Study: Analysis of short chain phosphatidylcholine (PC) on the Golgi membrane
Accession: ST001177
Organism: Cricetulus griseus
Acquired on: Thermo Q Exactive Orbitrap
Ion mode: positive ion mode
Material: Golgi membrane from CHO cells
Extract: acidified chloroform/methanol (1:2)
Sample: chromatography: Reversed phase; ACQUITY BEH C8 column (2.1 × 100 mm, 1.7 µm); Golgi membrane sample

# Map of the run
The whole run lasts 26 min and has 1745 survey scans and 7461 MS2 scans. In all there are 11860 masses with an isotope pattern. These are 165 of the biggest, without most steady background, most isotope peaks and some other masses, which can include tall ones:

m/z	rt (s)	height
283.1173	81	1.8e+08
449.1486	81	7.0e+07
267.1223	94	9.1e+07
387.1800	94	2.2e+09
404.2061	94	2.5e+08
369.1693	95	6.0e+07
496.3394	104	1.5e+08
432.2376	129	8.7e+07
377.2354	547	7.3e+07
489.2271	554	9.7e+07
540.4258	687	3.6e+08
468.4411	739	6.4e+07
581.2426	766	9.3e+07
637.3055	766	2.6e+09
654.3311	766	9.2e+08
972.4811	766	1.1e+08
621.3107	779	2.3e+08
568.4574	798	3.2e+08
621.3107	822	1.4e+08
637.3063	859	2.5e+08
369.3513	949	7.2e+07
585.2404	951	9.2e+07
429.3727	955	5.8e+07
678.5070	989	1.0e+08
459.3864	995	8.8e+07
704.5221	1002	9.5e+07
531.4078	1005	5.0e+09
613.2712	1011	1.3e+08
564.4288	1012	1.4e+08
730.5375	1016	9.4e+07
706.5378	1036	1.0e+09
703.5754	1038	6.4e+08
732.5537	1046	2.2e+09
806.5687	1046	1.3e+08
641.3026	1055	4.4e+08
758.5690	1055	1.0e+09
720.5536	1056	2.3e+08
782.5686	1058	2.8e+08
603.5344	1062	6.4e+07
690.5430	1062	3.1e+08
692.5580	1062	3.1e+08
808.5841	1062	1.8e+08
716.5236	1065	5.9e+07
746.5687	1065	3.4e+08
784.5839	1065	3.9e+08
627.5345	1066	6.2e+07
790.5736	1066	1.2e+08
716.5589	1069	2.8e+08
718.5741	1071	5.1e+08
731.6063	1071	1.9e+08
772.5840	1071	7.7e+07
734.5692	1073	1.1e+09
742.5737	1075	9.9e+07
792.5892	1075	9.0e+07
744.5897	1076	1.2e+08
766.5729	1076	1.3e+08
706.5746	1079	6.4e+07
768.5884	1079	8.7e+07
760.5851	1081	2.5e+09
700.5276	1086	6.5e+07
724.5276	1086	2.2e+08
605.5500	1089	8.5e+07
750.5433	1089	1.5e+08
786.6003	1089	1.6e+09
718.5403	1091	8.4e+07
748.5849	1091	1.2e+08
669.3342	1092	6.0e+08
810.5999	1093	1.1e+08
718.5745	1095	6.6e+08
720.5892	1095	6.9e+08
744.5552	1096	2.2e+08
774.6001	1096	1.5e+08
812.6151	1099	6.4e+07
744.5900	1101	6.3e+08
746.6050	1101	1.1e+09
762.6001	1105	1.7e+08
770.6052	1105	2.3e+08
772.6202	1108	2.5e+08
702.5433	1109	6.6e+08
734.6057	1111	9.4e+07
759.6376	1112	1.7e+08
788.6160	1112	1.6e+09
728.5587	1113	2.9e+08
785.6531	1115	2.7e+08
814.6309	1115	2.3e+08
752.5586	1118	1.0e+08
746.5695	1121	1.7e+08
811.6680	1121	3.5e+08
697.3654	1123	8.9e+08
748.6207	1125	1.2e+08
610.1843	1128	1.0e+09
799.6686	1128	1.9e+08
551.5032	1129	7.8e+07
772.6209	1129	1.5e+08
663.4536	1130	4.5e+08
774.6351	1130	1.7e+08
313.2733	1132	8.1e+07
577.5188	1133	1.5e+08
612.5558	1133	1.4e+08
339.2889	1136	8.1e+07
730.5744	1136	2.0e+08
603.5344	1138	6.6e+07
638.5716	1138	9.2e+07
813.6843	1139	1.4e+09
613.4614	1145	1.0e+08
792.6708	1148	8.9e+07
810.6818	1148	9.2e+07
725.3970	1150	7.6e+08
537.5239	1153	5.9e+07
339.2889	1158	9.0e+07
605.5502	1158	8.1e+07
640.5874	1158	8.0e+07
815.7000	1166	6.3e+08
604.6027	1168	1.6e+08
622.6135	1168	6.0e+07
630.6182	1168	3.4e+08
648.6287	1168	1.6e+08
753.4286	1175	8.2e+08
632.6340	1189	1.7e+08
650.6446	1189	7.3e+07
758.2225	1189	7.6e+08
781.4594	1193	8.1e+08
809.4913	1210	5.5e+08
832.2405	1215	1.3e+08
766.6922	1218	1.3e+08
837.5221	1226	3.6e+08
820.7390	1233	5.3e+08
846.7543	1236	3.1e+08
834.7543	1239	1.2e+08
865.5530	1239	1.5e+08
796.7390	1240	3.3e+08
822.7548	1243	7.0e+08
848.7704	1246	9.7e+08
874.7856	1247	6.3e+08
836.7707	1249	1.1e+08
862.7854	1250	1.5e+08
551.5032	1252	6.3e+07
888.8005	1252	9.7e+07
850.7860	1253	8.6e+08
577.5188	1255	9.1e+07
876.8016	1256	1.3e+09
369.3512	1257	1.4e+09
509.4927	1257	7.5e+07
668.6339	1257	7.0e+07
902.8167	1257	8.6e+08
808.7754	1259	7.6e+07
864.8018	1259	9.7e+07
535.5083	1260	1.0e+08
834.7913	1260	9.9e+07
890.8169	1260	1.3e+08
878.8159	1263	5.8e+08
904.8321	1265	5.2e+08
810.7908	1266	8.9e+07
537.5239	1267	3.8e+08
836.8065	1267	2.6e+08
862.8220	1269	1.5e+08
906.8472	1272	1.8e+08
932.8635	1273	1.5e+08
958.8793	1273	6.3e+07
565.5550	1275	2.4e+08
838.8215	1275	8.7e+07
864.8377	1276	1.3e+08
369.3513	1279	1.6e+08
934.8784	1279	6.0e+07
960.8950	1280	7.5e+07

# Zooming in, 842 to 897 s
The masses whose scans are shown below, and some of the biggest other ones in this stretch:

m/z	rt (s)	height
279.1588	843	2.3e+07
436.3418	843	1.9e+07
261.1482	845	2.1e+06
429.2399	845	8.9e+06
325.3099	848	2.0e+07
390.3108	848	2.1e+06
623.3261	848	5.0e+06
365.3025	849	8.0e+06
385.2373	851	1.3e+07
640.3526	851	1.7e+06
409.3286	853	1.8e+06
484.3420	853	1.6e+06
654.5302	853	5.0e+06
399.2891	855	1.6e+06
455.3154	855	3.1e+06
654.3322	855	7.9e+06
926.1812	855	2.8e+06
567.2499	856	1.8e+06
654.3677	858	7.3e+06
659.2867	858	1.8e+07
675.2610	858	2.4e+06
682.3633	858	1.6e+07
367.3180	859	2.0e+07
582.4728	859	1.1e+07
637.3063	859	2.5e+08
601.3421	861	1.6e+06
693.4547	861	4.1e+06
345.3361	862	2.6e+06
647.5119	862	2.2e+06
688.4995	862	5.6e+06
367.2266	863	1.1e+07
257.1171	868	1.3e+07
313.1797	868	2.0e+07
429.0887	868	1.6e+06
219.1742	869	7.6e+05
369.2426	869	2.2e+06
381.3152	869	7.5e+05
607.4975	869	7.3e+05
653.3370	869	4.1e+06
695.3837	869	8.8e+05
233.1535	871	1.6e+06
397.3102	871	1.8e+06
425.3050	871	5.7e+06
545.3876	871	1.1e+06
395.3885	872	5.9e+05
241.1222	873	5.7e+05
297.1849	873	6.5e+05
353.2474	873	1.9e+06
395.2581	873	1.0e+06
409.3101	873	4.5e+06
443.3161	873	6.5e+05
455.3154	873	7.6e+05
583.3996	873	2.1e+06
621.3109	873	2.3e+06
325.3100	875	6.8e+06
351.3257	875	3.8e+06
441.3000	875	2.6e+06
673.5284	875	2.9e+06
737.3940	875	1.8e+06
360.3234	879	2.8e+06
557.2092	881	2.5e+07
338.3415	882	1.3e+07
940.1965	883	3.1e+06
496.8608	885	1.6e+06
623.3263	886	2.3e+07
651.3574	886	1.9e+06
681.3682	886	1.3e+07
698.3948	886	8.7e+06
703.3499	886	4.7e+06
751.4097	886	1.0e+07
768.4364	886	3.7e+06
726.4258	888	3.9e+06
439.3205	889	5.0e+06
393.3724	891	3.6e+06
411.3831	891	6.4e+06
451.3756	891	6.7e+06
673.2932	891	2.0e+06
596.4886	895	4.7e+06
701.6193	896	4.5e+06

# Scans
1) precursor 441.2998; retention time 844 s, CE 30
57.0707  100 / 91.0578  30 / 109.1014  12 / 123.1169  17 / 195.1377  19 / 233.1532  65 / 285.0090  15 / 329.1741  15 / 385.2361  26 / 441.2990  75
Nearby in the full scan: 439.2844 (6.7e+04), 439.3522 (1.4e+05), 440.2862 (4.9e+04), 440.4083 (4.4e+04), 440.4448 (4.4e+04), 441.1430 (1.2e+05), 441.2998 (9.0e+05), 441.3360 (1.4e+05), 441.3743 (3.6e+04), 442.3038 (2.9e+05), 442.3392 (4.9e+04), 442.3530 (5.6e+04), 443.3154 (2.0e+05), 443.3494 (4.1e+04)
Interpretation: Best ion formula, uncertain: C28H41O4+.
Peak assignments: 57.0707: C4H9+; 109.1014: C8H13+; 195.1377: C12H19O2+; 233.1532: C15H21O2+; 329.1741: C20H25O4+; 441.2990: precursor

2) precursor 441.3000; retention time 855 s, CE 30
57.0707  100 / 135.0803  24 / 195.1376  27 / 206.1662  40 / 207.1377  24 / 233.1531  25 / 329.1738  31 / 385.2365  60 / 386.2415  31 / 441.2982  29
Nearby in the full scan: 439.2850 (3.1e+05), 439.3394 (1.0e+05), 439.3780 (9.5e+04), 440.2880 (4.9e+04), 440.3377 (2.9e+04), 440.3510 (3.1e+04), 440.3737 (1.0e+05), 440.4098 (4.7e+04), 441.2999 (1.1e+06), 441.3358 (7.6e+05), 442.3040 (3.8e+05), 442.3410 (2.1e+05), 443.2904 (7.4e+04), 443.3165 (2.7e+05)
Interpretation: Best ion formula, uncertain: C28H41O4+. A better scan would help confirm this.
Peak assignments: 57.0707: C4H9+; 135.0803: C9H11O+; 195.1376: C12H19O2+; 206.1662: C14H22O+•; 207.1377: C13H19O2+; 233.1531: C15H21O2+; 441.2982: precursor

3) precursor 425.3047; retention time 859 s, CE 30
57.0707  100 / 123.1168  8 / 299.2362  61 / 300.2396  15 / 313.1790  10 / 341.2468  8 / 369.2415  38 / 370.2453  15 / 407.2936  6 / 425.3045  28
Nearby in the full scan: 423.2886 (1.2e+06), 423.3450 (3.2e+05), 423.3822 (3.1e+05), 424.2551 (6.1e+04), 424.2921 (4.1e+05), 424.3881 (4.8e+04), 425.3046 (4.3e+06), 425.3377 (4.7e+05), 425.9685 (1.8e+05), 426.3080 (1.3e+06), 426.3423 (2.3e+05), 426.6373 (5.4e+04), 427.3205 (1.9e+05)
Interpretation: Best ion formula, uncertain: C28H41O3+.

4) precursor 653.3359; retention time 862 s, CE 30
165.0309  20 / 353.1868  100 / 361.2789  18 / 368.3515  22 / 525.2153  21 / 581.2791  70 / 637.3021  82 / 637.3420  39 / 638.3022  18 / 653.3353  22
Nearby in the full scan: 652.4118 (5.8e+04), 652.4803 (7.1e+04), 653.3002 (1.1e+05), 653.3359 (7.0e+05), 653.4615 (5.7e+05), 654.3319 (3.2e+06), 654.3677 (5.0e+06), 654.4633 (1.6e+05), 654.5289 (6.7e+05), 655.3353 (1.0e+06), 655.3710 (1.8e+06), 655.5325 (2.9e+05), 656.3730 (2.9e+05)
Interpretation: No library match. No formula scored well.

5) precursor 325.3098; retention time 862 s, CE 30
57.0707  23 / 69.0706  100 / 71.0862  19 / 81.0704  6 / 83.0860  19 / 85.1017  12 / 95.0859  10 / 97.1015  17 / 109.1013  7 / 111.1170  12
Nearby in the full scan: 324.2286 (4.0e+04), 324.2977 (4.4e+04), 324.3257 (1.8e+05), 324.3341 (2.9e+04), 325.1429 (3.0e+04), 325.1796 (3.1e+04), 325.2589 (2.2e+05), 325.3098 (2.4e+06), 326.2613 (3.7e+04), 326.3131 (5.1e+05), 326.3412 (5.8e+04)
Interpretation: Likely the lipid FA 21:1 (C21H40O2, [M+H]+).
Peak assignments: 57.0707: C4H9+; 69.0706: C5H9+; 71.0862: C5H11+; 81.0704: C6H9+; 83.0860: C6H11+; 85.1017: C6H13+; 95.0859: C7H11+; 97.1015: C7H13+; 109.1013: C8H13+; 111.1170: C8H15+

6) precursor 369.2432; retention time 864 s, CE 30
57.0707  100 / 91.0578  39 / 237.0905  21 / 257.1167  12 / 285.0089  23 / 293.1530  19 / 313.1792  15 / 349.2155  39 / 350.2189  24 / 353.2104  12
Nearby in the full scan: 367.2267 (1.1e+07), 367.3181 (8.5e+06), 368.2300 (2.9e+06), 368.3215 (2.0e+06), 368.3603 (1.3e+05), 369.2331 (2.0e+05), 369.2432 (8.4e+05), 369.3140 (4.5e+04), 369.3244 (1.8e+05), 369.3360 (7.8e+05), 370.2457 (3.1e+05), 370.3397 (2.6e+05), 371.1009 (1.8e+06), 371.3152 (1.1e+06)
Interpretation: Best ion formula, uncertain: C24H33O3+. May be an in-source fragment. The spectrum may be mixed.

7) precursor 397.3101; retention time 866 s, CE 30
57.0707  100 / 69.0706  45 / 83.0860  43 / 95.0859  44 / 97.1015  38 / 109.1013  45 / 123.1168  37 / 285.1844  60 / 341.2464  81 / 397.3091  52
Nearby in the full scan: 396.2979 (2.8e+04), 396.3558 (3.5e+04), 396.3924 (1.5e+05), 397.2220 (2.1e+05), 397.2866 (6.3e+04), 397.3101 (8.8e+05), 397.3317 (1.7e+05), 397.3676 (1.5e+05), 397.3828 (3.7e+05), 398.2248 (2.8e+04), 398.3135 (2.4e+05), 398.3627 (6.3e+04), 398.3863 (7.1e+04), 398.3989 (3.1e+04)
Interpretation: Best ion formula, uncertain: C27H41O2+. The spectrum may be mixed.
Peak assignments: 57.0707: C4H9+; 69.0706: C5H9+; 83.0860: C6H11+; 95.0859: C7H11+; 97.1015: C7H13+; 109.1013: C8H13+; 285.1844: C19H25O2+; 397.3091: precursor

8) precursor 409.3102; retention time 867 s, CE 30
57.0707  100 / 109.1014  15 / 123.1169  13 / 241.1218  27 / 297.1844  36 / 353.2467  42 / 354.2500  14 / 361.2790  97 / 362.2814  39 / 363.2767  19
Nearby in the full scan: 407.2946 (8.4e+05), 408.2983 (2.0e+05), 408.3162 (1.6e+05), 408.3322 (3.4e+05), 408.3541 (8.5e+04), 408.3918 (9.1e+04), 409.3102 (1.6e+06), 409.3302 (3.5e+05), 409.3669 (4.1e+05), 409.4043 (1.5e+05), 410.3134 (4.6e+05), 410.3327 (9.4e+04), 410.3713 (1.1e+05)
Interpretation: [M+H]+ of C28H40O2; a weak lead is CC(C)(C)C1=CC(=C2C=C(C(C)(C)C)C(=O)C(C(C)(C)C)=C2)C=C(C(C)(C)C)C1=O or something close to it.

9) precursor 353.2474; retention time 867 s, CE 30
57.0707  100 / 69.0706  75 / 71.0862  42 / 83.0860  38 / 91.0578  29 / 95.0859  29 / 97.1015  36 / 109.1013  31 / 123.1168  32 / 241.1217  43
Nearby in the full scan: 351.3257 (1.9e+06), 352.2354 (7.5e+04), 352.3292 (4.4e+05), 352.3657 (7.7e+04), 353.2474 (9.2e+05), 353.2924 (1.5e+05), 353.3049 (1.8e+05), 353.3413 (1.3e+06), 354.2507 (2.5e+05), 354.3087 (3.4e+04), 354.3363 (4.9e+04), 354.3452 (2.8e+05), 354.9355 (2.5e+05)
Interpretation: Best ion formula, uncertain: C24H33O2+. The spectrum may be mixed.
Peak assignments: 57.0707: C4H9+; 69.0706: C5H9+; 71.0862: C5H11+; 83.0860: C6H11+; 95.0859: C7H11+; 97.1015: C7H13+; 109.1013: C8H13+

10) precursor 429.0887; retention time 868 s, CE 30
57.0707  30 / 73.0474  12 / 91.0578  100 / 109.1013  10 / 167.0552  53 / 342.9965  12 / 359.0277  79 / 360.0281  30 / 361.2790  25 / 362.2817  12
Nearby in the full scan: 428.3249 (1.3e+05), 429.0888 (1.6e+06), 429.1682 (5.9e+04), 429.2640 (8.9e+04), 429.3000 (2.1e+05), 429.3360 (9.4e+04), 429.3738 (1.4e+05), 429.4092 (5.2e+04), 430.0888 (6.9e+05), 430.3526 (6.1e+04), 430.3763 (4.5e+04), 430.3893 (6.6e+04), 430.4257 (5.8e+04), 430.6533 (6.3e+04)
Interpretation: Reads as metal adduct ion.

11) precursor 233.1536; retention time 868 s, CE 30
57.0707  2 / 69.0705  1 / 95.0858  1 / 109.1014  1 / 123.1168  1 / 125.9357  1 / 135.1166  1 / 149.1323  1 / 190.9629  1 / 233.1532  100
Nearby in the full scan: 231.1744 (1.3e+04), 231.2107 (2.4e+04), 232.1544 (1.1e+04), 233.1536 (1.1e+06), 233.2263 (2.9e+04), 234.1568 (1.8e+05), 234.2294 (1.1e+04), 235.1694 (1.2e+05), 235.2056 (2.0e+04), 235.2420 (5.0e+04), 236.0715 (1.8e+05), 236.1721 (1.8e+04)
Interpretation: The ion is C15H21O2+.
Peak assignments: 57.0707: C4H9+; 69.0705: C5H9+; 95.0858: C7H11+; 109.1014: C8H13+; 135.1166: C10H15+ loss of C5H6O2; 149.1323: C11H17+ loss of C4H4O2; 233.1532: precursor

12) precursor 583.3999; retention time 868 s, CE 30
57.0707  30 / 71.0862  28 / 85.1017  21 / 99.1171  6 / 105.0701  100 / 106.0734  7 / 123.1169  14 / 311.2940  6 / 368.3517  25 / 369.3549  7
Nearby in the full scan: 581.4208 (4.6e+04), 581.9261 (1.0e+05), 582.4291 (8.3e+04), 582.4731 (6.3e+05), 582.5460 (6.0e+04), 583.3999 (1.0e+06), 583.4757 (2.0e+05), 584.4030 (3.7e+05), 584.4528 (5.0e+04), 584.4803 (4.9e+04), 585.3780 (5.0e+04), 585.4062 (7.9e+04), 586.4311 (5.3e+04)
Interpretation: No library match. No formula scored well. By mass alone: 105.0701 C8H9+, 99.1171 C7H15+, 85.1017 C6H13+, 71.0862 C5H11+.

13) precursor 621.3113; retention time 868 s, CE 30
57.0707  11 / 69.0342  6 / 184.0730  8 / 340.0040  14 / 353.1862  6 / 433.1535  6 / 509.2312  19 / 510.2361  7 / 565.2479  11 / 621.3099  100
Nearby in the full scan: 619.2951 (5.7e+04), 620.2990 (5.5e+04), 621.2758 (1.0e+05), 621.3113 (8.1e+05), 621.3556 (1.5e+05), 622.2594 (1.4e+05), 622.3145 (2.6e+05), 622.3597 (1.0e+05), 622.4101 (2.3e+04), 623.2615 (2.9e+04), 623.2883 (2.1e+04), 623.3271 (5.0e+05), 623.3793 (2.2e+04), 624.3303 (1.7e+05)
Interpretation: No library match. No formula scored well. By mass alone: 69.0342 C4H5O+.

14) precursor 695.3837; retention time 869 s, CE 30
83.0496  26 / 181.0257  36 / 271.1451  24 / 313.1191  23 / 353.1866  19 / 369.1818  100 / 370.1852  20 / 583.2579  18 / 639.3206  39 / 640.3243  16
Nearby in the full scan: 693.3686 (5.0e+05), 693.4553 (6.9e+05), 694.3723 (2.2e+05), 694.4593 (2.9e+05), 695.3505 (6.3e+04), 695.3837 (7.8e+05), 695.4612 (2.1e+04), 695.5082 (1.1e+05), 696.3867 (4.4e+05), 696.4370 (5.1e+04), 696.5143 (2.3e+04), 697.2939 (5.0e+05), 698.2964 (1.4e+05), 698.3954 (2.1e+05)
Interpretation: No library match. No formula scored well. By mass alone: 83.0496 C5H7O+.

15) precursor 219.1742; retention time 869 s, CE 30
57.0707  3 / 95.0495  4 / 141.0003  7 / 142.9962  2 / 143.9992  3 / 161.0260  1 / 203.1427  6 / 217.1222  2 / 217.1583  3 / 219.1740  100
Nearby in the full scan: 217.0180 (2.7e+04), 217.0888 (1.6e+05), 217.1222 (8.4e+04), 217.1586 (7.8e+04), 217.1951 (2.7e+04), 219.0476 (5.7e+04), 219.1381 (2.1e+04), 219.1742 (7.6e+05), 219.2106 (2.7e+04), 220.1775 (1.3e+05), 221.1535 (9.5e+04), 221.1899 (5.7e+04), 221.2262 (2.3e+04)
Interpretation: Best ion formula, uncertain: C15H23O+.

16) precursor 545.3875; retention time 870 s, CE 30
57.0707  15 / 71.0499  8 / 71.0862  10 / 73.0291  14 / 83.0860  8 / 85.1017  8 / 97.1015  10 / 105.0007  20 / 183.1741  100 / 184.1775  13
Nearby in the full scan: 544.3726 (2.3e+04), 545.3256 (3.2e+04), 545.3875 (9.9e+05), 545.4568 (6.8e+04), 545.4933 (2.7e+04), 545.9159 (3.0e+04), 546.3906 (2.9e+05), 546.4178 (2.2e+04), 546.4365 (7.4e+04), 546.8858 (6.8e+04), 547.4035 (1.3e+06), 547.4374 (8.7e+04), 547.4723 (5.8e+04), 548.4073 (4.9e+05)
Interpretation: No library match. Ranked ion formulas (unconfirmed): C30H57O6S+, score 0.51. The first would be C30H56O6S as [M+H]+. If C30H57O6S+: fragment formulas: 183.1741 C12H23O+, 105.0007 C3H5O2S+, 97.1015 C7H13+, 85.1017 C6H13+, 83.0860 C6H11+, 73.0291 C3H5O2+, 71.0862 C5H11+, 71.0499 C4H7O+, 57.0707 C4H9+.

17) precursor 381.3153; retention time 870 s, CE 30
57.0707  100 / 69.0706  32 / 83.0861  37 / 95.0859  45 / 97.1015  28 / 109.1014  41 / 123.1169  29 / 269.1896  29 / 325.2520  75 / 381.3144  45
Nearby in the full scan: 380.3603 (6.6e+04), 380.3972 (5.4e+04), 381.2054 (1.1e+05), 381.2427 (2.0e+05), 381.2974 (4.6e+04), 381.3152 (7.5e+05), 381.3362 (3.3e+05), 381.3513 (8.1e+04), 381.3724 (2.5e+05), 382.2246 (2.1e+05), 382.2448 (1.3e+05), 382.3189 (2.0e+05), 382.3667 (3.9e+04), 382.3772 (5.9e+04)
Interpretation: Best ion formula, uncertain: C27H41O+. This spectrum alone may not be enough to confirm it. The spectrum may be mixed.
Peak assignments: 57.0707: C4H9+; 69.0706: C5H9+; 83.0861: C6H11+; 95.0859: C7H11+; 97.1015: C7H13+; 109.1014: C8H13+; 269.1896: C19H25O+; 325.2520: C23H33O+ loss of C4H8; 381.3144: precursor
Possible structures (probability): Secalciferol, C=C1CCC(O)CC1=CC=C1CCCC2(C)C1CCC2C(C)CCC(O)C(C)(C)O as [M+H-2H2O]+, p=8%; 3-hydroxy-5-cholestenoic acid, CC(CCCC(C)C1CCC2C3CC=C4CC(O)CCC4(C)C3CCC12C)C(=O)O as [M+H-2H2O]+, p=3%; C=C(C)CC=CC(C)C1CCC2C3=CC=C4CC(O)CCC4(C)C3CCC21C as [M+H]+, p=3%; not listed, p=86%

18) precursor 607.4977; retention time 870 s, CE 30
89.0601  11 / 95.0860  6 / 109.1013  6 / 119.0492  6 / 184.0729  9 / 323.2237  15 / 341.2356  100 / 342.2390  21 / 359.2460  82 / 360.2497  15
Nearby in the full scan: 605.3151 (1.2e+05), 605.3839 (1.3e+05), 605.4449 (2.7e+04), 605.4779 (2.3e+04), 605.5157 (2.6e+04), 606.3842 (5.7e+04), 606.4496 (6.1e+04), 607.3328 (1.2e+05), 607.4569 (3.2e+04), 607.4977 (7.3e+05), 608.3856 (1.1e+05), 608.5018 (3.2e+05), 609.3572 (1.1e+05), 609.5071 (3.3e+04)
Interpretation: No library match. No formula scored well. By mass alone: 109.1013 C8H13+, 95.0860 C7H11+, 89.0601 C4H9O2+.

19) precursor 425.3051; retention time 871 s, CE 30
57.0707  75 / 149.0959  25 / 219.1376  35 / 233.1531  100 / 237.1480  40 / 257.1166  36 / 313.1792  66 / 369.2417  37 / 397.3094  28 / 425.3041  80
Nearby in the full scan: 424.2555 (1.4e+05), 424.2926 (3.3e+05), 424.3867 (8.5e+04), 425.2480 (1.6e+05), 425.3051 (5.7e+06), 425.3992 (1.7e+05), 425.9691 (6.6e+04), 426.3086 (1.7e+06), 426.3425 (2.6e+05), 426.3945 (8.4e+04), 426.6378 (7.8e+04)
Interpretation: Best ion formula, uncertain: C28H41O3+.
Peak assignments: 57.0707: C4H9+; 149.0959: C10H13O+; 219.1376: C14H19O2+; 233.1531: C15H21O2+; 237.1480: C14H21O3+; 397.3094: C27H41O2+ loss of CO; 425.3041: precursor

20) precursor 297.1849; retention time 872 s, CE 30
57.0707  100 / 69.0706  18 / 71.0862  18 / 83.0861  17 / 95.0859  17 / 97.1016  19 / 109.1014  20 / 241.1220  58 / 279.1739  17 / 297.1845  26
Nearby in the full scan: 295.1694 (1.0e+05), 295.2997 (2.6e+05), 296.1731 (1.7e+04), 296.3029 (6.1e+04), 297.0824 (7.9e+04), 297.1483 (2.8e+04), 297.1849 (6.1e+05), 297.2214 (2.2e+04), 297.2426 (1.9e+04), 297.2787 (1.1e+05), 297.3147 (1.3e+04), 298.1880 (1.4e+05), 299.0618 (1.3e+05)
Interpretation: Ion C20H25O2+, likely [M+H]+ of C20H24O2; structure open.
Peak assignments: 57.0707: C4H9+; 69.0706: C5H9+; 71.0862: C5H11+; 83.0861: C6H11+; 95.0859: C7H11+; 97.1016: C7H13+; 109.1014: C8H13+; 241.1220: C16H17O2+ loss of C4H8; 279.1739: C20H23O+ loss of H2O; 297.1845: precursor

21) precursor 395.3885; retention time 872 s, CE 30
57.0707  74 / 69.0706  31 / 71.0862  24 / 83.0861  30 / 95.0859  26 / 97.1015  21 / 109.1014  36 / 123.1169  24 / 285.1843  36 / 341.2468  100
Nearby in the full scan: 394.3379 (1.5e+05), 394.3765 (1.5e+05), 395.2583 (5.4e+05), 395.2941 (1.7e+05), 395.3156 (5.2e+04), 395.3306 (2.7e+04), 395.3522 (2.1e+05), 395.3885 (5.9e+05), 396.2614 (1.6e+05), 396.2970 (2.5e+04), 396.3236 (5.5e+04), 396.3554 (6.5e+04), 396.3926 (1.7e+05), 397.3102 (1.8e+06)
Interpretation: Best ion formula, uncertain: C26H51O2+. This spectrum alone may not be enough to confirm it. The spectrum may be mixed.
Peak assignments: 57.0707: C4H9+; 69.0706: C5H9+; 71.0862: C5H11+; 83.0861: C6H11+; 95.0859: C7H11+; 97.1015: C7H13+; 109.1014: C8H13+

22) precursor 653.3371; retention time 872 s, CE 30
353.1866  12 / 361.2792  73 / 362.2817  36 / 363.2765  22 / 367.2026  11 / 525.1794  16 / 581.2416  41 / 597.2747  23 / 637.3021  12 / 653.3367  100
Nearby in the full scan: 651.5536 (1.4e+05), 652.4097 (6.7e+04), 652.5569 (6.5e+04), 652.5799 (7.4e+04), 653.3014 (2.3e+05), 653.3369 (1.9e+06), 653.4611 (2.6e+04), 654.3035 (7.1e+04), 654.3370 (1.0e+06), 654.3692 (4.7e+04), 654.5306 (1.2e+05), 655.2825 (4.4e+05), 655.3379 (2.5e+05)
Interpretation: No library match. No formula scored well. Mass differences fit C4H8 to 597.2747.

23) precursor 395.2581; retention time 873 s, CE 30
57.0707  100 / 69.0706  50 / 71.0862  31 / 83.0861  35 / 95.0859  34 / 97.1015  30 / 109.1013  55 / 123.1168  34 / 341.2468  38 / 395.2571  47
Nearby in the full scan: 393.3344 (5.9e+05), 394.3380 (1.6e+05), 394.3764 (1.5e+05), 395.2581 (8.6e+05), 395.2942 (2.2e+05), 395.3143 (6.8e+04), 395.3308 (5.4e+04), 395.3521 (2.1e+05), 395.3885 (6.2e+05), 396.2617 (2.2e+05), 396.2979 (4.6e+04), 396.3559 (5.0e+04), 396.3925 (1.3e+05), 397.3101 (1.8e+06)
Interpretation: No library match. No formula scored well. By mass alone: 109.1013 C8H13+, 97.1015 C7H13+, 95.0859 C7H11+, 83.0861 C6H11+, 71.0862 C5H11+, 69.0706 C5H9+. The spectrum may be mixed.

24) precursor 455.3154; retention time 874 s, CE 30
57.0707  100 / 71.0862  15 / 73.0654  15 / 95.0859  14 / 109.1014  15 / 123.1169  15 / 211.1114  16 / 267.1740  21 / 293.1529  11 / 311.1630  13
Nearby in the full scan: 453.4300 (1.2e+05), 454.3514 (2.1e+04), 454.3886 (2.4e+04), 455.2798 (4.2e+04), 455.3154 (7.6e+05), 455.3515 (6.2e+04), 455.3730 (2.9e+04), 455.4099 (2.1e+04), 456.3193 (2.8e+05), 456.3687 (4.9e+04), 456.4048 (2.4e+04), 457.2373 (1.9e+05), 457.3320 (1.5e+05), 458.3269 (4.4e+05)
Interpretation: Best ion formula, uncertain: C29H43O4+.
Peak assignments: 57.0707: C4H9+; 71.0862: C5H11+; 73.0654: C4H9O+; 95.0859: C7H11+; 109.1014: C8H13+; 211.1114: C15H15O+; 267.1740: C19H23O+

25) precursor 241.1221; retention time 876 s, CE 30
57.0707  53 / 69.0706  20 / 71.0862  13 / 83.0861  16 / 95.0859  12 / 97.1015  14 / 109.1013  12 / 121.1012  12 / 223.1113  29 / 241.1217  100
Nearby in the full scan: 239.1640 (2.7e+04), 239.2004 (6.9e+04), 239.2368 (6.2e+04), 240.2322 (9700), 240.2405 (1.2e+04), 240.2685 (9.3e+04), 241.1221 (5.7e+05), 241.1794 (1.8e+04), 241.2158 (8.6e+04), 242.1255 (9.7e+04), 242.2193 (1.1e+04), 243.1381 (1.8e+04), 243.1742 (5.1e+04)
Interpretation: The ion is C16H17O2+.
Peak assignments: 57.0707: C4H9+; 69.0706: C5H9+; 71.0862: C5H11+; 83.0861: C6H11+; 95.0859: C7H11+; 109.1013: C8H13+; 121.1012: C9H13+; 223.1113: C16H15O+ loss of H2O; 241.1217: precursor

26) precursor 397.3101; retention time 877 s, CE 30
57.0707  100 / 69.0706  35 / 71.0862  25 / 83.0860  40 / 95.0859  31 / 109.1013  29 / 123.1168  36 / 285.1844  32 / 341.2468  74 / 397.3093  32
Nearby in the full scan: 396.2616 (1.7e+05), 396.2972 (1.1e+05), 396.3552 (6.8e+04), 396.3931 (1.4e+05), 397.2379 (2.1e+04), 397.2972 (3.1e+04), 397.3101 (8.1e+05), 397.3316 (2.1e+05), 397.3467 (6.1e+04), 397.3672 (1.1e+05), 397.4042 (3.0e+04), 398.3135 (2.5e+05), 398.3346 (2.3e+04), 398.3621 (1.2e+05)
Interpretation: Elutes with scan 19, whose fragments include this mass, so it may be a piece formed before the scan. Without that clue: Best ion formula, uncertain: C27H41O2+.
Peak assignments: 57.0707: C4H9+; 69.0706: C5H9+; 71.0862: C5H11+; 83.0860: C6H11+; 95.0859: C7H11+; 109.1013: C8H13+; 285.1844: C19H25O2+; 397.3093: precursor

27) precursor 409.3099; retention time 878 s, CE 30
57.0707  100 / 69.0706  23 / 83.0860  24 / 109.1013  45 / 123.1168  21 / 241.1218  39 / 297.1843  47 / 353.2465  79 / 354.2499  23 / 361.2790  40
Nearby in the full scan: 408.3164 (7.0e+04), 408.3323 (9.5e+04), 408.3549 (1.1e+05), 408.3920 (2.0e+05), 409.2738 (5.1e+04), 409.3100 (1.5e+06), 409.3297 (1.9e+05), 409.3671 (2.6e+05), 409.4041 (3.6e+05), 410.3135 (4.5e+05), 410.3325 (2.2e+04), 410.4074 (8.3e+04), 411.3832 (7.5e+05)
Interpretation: [M+H]+ of C28H40O2; a weak lead is CC(C)(C)C1=CC(=C2C=C(C(C)(C)C)C(=O)C(C(C)(C)C)=C2)C=C(C(C)(C)C)C1=O or something close to it.
Peak assignments: 57.0707: C4H9+; 69.0706: C5H9+; 83.0860: C6H11+; 109.1013: C8H13+; 241.1218: C16H17O2+
Possible structures for C28H40O2 [M+H]+ (probability): CC(C)(C)C1=CC(=C2C=C(C(C)(C)C)C(=O)C(C(C)(C)C)=C2)C=C(C(C)(C)C)C1=O, p=26%; CCC(C)C1=CC(=C2C=C(C(C)CC)C(=O)C(C(C)CC)=C2)C=C(C(C)CC)C1=O, p=4%; not listed, p=70%

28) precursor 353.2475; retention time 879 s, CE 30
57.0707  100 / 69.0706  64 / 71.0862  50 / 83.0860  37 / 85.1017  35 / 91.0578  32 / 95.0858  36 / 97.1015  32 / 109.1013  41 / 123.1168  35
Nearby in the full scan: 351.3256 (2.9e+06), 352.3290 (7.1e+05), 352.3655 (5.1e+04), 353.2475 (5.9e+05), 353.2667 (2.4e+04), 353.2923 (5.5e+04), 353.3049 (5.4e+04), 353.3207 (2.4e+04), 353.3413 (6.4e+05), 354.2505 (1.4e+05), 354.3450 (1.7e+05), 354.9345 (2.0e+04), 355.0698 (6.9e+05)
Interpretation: Best ion formula, uncertain: C24H33O2+. The spectrum may be mixed.
Peak assignments: 57.0707: C4H9+; 69.0706: C5H9+; 71.0862: C5H11+; 83.0860: C6H11+; 85.1017: C6H13+; 95.0858: C7H11+; 97.1015: C7H13+; 109.1013: C8H13+

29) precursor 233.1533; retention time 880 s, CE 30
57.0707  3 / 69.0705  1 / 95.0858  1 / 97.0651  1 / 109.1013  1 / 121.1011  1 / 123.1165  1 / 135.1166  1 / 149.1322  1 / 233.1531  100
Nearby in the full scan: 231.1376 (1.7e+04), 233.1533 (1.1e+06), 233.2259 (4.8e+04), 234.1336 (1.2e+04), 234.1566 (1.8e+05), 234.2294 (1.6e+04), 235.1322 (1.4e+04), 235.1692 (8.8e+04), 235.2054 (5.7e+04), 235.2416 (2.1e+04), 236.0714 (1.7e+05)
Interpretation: Appears at about the same time as scan 19, whose fragments include this mass, so it may be a piece formed before the scan. From this scan alone: The ion is C15H21O2+.
Peak assignments: 57.0707: C4H9+; 69.0705: C5H9+; 95.0858: C7H11+; 97.0651: C6H9O+; 109.1013: C8H13+; 121.1011: C9H13+; 135.1166: C10H15+ loss of C5H6O2; 149.1322: C11H17+ loss of C4H4O2; 233.1531: precursor

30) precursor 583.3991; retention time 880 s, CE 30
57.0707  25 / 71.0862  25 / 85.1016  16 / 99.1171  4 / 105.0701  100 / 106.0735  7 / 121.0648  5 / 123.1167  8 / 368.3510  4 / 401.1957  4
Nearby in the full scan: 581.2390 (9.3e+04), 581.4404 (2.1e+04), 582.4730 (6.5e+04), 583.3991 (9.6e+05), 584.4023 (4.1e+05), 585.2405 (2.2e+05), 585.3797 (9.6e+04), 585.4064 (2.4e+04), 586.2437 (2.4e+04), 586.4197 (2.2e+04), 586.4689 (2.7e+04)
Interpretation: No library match. Ranked ion formulas (unconfirmed): C36H55O6+, score 0.68. The first would be C36H54O6 as [M+H]+. If C36H55O6+: fragments: 121.0648 C8H9O+, 105.0701 C8H9+, 99.1171 C7H15+, 85.1016 C6H13+, 71.0862 C5H11+, 57.0707 C4H9+.

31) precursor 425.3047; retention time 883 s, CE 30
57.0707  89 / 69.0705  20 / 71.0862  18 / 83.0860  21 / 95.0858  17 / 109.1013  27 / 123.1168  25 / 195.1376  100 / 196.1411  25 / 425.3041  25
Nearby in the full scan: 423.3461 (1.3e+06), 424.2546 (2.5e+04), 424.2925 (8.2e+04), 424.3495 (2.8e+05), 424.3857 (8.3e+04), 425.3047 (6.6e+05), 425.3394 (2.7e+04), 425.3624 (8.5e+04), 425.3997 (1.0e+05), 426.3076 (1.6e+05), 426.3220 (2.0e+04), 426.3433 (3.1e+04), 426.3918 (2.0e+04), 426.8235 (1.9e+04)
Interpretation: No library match. No formula scored well. By mass alone: 109.1013 C8H13+, 95.0858 C7H11+, 83.0860 C6H11+, 71.0862 C5H11+, 69.0705 C5H9+.

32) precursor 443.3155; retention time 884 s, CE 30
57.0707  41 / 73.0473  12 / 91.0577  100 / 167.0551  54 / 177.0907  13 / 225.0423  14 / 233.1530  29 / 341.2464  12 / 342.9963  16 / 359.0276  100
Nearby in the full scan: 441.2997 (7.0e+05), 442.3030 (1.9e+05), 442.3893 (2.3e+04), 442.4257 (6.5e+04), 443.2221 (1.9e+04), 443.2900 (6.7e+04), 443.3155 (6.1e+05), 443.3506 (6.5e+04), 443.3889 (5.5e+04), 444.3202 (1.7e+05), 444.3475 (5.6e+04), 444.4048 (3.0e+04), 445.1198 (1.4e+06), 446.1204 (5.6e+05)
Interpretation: Best ion formula, uncertain: C28H43O4+. Much of the strong signal is not assigned to this ion.

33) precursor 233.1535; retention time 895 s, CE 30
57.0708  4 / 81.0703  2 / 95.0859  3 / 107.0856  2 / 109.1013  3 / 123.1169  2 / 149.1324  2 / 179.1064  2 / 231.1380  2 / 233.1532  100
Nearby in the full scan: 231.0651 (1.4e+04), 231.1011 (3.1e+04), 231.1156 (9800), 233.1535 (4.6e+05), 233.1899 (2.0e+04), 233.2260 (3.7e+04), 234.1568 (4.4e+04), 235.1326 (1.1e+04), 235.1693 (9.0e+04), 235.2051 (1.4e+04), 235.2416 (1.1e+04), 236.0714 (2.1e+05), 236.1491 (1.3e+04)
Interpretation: This mass peaks at the same time as that of scan 19, whose fragments include this mass, so it may be a piece formed before the scan. Without that clue: Ion C15H21O2+, likely [M+H]+ of C15H20O2; structure open.
Peak assignments: 57.0708: C4H9+; 81.0703: C6H9+; 95.0859: C7H11+; 107.0856: C8H11+; 109.1013: C8H13+; 149.1324: C11H17+ loss of C4H4O2; 179.1064: C11H15O2+ loss of C4H6; 233.1532: precursor
Possible structures for C15H20O2 [M+H]+ (probability): C=C1C(=O)OC2CC3(C)CCCC(=C)C3CC12, p=46%; not listed, p=54%

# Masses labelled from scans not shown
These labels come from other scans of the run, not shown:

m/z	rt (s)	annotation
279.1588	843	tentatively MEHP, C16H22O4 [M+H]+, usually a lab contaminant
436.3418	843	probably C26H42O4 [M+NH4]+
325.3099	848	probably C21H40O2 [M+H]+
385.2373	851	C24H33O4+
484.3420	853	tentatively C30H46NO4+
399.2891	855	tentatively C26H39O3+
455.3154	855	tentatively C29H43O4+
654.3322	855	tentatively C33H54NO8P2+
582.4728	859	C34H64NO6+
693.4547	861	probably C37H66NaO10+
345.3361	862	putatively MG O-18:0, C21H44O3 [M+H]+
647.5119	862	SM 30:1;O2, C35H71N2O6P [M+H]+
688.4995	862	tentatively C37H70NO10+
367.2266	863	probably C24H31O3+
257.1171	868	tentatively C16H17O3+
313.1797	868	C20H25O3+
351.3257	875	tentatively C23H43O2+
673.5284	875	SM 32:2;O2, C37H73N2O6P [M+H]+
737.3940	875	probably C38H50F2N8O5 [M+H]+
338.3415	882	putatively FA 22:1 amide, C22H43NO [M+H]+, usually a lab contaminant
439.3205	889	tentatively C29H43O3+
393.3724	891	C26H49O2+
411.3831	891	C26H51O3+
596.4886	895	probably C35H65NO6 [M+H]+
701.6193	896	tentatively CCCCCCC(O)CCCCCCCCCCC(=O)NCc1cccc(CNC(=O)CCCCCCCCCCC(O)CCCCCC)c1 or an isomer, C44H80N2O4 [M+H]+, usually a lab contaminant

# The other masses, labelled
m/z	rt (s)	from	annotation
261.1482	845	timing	probably [M+H-H2O]+ of the molecule that gives 279.1588 (tentatively MEHP), usually a lab contaminant
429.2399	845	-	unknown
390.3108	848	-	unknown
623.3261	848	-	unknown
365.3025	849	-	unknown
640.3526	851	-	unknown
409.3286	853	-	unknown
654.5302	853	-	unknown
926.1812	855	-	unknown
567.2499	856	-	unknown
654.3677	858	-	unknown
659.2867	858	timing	probably [M+Na]+ of the molecule that gives 654.3322 (tentatively C33H50O8P2)
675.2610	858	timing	probably [M+K]+ of the molecule that gives 654.3322 (tentatively C33H50O8P2)
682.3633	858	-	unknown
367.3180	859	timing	probably [M+Na]+ of the molecule that gives 345.3361 (putatively MG O-18:0)
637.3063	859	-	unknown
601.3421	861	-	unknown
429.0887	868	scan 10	probably a metal adduct ion
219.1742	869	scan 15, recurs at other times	tentatively C15H23O+ (perhaps background, or a peak's tail)
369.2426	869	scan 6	tentatively C24H33O3+ (the spectrum may be mixed)
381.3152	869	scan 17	tentatively C27H41O+ (the spectrum may be mixed)
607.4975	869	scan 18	unknown
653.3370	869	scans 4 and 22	unknown
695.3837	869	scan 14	unknown
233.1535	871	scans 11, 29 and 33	probably C15H20O2 [M+H]+
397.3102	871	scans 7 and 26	tentatively C27H41O2+ (the spectrum may be mixed)
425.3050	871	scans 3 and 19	tentatively C28H41O3+
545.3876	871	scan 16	unknown
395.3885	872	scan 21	tentatively C26H51O2+ (the spectrum may be mixed)
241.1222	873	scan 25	C16H17O2+
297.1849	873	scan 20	probably C20H24O2 [M+H]+
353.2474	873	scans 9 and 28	tentatively C24H33O2+ (the spectrum may be mixed)
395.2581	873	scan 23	unknown
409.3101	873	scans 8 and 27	tentatively CC(C)(C)C1=CC(=C2C=C(C(C)(C)C)C(=O)C(C(C)(C)C)=C2)C=C(C(C)(C)C)C1=O or an isomer, C28H40O2 [M+H]+, usually a lab contaminant
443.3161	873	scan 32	tentatively C28H43O4+ (the spectrum may be mixed)
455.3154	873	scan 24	tentatively C29H43O4+
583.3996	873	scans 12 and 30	unknown
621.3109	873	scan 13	unknown
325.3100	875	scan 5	likely FA 21:1, C21H40O2 [M+H]+
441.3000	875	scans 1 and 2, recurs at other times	tentatively C28H41O4+ (perhaps background, or a peak's tail)
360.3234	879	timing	probably [M+Na]+ of the molecule that gives 338.3415 (putatively FA 22:1 amide), usually a lab contaminant
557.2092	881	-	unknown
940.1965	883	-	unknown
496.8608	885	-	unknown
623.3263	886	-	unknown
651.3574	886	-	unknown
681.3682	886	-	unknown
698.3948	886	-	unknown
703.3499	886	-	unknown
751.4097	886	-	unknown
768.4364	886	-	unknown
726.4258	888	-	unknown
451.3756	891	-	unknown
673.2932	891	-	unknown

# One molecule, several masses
- At 843 s, 2 masses probably come from one molecule, tentatively MEHP (C16H22O4), usually a lab contaminant: 279.1588 [M+H]+ and 261.1482 [M+H-H2O]+.
- At 855 s, 3 masses probably come from one molecule, C33H50O8P2: 654.3322 [M+NH4]+, 659.2867 [M+Na]+ and 675.2610 [M+K]+.
- At 862 s, 2 masses probably come from one molecule, putatively MG O-18:0 (C21H44O3): 345.3361 [M+H]+ and 367.3180 [M+Na]+.
- At 882 s, 2 masses probably come from one molecule, putatively FA 22:1 amide (C22H43NO), usually a lab contaminant: 338.3415 [M+H]+ and 360.3234 [M+Na]+.